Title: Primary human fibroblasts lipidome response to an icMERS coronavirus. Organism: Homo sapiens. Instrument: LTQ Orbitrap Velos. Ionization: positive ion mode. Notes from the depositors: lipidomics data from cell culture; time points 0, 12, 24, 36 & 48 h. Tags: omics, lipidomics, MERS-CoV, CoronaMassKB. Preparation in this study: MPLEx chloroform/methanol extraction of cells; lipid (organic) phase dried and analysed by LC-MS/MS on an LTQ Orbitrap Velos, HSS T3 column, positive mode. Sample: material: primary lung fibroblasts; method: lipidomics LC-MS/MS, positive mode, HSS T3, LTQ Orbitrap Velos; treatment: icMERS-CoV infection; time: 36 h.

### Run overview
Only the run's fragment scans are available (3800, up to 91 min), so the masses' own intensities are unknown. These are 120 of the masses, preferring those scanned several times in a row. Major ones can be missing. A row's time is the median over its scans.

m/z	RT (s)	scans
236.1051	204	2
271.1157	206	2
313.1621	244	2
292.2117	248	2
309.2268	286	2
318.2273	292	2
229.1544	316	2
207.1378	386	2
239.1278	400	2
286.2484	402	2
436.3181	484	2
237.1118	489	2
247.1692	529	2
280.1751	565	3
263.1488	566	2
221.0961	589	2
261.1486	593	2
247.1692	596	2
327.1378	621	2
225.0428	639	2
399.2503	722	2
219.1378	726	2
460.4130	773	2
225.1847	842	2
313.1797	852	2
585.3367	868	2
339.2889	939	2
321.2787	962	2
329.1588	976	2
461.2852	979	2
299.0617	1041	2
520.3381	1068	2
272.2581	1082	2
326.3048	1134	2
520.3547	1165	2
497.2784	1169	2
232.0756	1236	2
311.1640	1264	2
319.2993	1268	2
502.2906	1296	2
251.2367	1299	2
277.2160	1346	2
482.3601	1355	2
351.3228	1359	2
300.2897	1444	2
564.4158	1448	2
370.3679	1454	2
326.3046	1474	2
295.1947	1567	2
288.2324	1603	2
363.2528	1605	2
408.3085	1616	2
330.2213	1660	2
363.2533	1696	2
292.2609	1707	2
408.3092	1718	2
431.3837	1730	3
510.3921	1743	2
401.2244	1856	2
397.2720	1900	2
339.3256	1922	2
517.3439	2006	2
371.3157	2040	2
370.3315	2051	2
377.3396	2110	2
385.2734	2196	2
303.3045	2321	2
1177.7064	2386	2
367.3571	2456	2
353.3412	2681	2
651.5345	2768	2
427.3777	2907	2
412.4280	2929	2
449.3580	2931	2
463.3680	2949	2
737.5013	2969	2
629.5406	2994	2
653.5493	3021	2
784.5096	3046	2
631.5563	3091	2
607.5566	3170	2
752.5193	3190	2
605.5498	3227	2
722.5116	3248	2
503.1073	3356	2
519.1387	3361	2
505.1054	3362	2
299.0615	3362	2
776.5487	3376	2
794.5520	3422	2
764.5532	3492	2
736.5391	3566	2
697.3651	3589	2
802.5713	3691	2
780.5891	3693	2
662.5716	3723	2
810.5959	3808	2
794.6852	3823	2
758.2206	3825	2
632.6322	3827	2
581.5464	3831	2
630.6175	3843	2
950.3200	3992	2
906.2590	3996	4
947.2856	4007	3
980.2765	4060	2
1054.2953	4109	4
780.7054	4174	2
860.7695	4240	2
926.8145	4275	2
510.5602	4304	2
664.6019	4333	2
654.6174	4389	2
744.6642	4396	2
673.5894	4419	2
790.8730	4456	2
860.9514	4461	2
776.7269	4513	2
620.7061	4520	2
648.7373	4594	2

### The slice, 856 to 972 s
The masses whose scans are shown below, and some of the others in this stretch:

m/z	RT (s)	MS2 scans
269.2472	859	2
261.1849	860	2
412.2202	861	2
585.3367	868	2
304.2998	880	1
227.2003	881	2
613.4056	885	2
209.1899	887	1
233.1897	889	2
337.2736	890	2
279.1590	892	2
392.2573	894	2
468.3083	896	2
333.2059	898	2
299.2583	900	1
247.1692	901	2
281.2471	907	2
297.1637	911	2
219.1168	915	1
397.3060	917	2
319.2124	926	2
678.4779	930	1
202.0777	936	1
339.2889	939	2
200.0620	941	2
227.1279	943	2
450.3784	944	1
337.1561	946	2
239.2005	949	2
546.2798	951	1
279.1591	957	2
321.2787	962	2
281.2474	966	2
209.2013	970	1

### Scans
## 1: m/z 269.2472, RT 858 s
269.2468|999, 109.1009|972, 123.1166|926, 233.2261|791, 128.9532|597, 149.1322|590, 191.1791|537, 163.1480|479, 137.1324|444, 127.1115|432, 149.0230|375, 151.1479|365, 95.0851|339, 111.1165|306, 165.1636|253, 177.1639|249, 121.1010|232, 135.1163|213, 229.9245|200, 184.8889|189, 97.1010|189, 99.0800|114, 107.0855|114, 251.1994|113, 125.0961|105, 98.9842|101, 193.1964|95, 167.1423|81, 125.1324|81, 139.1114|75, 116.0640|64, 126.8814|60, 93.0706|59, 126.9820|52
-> Likely formula C17H32O2 ([M+H]+, ion C17H33O2+).
Fragment ions:
269.2468: C17H33O2+ (precursor)
233.2261: C17H29+ loss of 2 H2O
191.1791: C14H23+
167.1423: C11H19O+
165.1636: C12H21+
151.1479: C11H19+
139.1114: C9H15O+
137.1324: C10H17+
135.1163: C10H15+
127.1115: C8H15O+
125.1324: C9H17+
125.0961: C8H13O+
123.1166: C9H15+
121.1010: C9H13+
111.1165: C8H15+
109.1009: C8H13+
107.0855: C8H11+
99.0800: C6H11O+
97.1010: C7H13+
95.0851: C7H11+
93.0706: C7H9+

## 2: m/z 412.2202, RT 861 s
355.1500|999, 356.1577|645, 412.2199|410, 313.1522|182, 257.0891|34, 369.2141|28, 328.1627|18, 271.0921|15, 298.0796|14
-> Mass differences fit C4H8 to 356.1577. Tentative formulas, best first: C22H39BrNO+ 0.09.

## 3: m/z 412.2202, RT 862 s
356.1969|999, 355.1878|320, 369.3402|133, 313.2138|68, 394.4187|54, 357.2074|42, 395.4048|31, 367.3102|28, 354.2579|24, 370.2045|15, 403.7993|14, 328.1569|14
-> Tentative formulas, best first: C21H31N3NaO4+ 0.11.

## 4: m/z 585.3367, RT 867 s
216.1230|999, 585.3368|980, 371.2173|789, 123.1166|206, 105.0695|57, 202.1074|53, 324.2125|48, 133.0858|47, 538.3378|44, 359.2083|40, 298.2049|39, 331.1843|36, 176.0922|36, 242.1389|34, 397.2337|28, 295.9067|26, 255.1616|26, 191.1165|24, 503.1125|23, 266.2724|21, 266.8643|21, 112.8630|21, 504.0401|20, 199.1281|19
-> Small ions: 123.1166 C9H15+, 105.0695 C8H9+.

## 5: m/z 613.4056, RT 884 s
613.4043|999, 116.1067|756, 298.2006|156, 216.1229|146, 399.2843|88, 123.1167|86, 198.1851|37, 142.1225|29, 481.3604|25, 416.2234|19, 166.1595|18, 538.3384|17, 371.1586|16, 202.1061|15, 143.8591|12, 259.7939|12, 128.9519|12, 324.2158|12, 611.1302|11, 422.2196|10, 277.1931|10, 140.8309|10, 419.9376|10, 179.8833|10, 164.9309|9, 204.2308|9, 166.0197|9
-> Likely formula C32H56N2O9 ([M+H]+, ion C32H57N2O9+).
Fragment ions:
613.4043: C32H57N2O9+ (precursor)
399.2843: C21H39N2O5+
298.2006: C16H28NO4+
216.1229: C10H18NO4+
198.1851: C12H24NO+
123.1167: C9H15+
116.1067: C6H14NO+

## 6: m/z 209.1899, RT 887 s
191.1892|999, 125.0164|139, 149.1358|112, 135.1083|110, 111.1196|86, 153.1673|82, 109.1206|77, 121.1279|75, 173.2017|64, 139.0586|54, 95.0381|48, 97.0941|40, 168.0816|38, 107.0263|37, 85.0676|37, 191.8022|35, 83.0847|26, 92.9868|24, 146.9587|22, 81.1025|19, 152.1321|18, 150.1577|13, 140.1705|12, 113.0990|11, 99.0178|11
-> The ion is C14H25O+. A better scan would help confirm this. Much of the strong signal is not assigned to this ion.

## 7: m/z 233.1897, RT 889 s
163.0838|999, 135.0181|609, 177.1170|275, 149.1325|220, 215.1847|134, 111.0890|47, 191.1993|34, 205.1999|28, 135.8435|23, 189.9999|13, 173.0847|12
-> The ion is C16H25O+. A better scan would help confirm this. Much of the strong signal is not assigned to this ion.

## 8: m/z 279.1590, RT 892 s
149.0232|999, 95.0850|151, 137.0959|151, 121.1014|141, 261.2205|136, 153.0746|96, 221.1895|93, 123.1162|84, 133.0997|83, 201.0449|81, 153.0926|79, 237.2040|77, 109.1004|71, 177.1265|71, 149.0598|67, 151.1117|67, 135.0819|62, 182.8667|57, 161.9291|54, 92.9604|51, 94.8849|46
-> [M+H]+ of C16H22O4; a weak lead is Dibutyl phthalate, CCCCOC(=O)c1ccccc1C(=O)OCCCC or something close to it. Class: Benzene and substituted derivatives.
Possible structures for C16H22O4 [M+H]+ (probability):
Dibutyl phthalate, CCCCOC(=O)c1ccccc1C(=O)OCCCC: 0.18
Diisobutyl phthalate, CC(C)COC(=O)c1ccccc1C(=O)OCC(C)C: 0.04
Octyl hydrogen phthalate, CCCCCCCCOC(=O)c1ccccc1C(=O)O: 0.03
none of these: 0.75
Fragment ions:
177.1265: C12H17O+
151.1117: C10H15O+
149.0598: C9H9O2+
149.0232: C8H5O3+
137.0959: C9H13O+
123.1162: C9H15+
121.1014: C9H13+
109.1004: C8H13+
95.0850: C7H11+

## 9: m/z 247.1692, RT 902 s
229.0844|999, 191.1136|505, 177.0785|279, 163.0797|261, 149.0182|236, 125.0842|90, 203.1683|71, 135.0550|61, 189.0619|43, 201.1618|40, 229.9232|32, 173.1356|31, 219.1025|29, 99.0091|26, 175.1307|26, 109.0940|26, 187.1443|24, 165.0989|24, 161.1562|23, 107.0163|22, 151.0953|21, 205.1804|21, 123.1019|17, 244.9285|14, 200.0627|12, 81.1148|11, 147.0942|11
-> The ion is C16H23O2+. A better scan would help confirm this. Much of the strong signal is not assigned to this ion.

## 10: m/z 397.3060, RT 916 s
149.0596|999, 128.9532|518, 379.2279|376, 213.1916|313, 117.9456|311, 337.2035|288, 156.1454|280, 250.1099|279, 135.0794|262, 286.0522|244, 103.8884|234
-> Tentative composition C22H41N2O4+. A better scan would help confirm this.

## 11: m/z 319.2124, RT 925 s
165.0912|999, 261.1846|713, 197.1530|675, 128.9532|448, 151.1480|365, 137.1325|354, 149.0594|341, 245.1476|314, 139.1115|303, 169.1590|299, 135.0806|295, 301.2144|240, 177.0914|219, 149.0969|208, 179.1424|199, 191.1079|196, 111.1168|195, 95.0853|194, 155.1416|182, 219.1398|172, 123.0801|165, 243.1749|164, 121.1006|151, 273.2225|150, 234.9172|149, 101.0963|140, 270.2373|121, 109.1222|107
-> Small ions: 169.1590 C11H21O+, 151.1480 C11H19+, 139.1115 C9H15O+, 137.1325 C10H17+, 121.1006 C9H13+, 111.1168 C8H15+, 101.0963 C6H13O+, 95.0853 C7H11+. Tentative formulas, best first: C17H27N4O2+ 0.21.

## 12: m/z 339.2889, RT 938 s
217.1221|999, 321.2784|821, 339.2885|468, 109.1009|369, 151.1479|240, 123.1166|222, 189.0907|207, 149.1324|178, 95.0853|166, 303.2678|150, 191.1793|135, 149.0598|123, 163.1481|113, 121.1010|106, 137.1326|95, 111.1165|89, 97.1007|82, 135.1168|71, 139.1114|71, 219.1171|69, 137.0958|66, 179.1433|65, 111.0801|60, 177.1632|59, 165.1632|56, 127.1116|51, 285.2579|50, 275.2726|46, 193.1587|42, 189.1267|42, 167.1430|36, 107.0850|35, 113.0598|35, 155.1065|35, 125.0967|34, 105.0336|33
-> The ion is C21H39O3+.
Fragment ions:
339.2885: C21H39O3+ (precursor)
321.2784: C21H37O2+ loss of H2O
303.2678: C21H35O+ loss of 2 H2O
285.2579: C21H33+ loss of 3 H2O
275.2726: C20H35+ loss of CH2O2 + H2O
193.1587: C13H21O+
191.1793: C14H23+
179.1433: C12H19O+
177.1632: C13H21+
165.1632: C12H21+
163.1481: C12H19+
151.1479: C11H19+
149.1324: C11H17+
139.1114: C9H15O+
137.1326: C10H17+
137.0958: C9H13O+
135.1168: C10H15+
127.1116: C8H15O+
123.1166: C9H15+
121.1010: C9H13+
111.1165: C8H15+
111.0801: C7H11O+
109.1009: C8H13+
97.1007: C7H13+
95.0853: C7H11+

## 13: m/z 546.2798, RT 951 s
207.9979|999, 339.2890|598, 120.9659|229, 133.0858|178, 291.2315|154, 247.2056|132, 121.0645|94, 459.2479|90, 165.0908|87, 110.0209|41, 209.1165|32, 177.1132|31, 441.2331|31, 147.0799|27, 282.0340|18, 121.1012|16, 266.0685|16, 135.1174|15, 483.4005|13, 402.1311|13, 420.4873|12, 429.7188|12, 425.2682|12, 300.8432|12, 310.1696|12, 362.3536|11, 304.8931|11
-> Likely formula C24H46NO9P ([M+Na]+, ion C24H46NNaO9P+). Class: Glycerophospholipids.
Fragment ions:
459.2479: C21H41NaO7P+ loss of C3H5NO2
339.2890: C21H39O3+
291.2315: C19H31O2+
247.2056: C17H27O+
207.9979: C3H8NNaO6P+
165.0908: C10H13O2+
133.0858: C6H13O3+
121.0645: C8H9O+
110.0209: C3H5NNaO2+

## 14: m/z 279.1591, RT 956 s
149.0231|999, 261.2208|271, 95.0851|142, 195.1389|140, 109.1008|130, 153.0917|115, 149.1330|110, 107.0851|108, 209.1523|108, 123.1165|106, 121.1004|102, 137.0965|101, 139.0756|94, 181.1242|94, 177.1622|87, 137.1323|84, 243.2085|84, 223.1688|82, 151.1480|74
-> Likely formula C16H22O4 ([M+H]+, ion C16H23O4+). Class: Benzene and substituted derivatives. A better scan would help confirm this.
Fragment ions:
223.1688: C14H23O2+ loss of C2O2
153.0917: C9H13O2+
151.1480: C11H19+
149.1330: C11H17+
149.0231: C8H5O3+
139.0756: C8H11O2+
137.1323: C10H17+
137.0965: C9H13O+
123.1165: C9H15+
121.1004: C9H13+
109.1008: C8H13+
107.0851: C8H11+
95.0851: C7H11+

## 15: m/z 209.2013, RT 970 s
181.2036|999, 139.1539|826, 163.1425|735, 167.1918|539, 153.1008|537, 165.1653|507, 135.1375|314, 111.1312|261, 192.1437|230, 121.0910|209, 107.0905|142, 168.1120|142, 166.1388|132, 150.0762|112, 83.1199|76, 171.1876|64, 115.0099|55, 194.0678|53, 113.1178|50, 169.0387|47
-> Mass differences fit C2H2O to 167.1918.

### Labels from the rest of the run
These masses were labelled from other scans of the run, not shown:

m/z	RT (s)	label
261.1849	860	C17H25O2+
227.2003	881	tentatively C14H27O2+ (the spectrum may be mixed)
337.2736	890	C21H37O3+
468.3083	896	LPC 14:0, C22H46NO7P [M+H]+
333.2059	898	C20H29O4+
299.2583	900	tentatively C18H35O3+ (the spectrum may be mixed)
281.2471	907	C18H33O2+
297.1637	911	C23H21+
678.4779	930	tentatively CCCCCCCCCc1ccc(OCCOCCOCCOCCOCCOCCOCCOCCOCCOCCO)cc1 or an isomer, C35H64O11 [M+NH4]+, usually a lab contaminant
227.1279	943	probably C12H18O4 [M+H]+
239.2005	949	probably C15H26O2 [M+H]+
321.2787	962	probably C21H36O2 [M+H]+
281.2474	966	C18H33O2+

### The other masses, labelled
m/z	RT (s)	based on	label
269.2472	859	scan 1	probably C17H32O2 [M+H]+
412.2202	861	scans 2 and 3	unknown
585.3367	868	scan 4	unknown
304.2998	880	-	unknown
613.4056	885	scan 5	probably C32H56N2O9 [M+H]+
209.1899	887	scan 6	probably C14H25O+ (the spectrum may be mixed)
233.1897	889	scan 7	probably C16H25O+ (the spectrum may be mixed)
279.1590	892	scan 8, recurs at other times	tentatively Dibutyl phthalate or an isomer, C16H22O4 [M+H]+, usually a lab contaminant (perhaps background, or a peak's tail)
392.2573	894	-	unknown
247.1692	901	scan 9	probably C16H23O2+ (the spectrum may be mixed)
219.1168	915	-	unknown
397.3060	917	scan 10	tentatively C22H41N2O4+
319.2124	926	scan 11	unknown
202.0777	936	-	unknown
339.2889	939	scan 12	C21H39O3+
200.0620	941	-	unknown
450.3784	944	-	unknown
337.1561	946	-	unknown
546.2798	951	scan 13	probably C24H46NO9P [M+Na]+
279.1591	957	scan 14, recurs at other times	probably C16H22O4 [M+H]+ (perhaps background, or a peak's tail)
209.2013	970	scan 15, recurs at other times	unknown (perhaps background, or a peak's tail)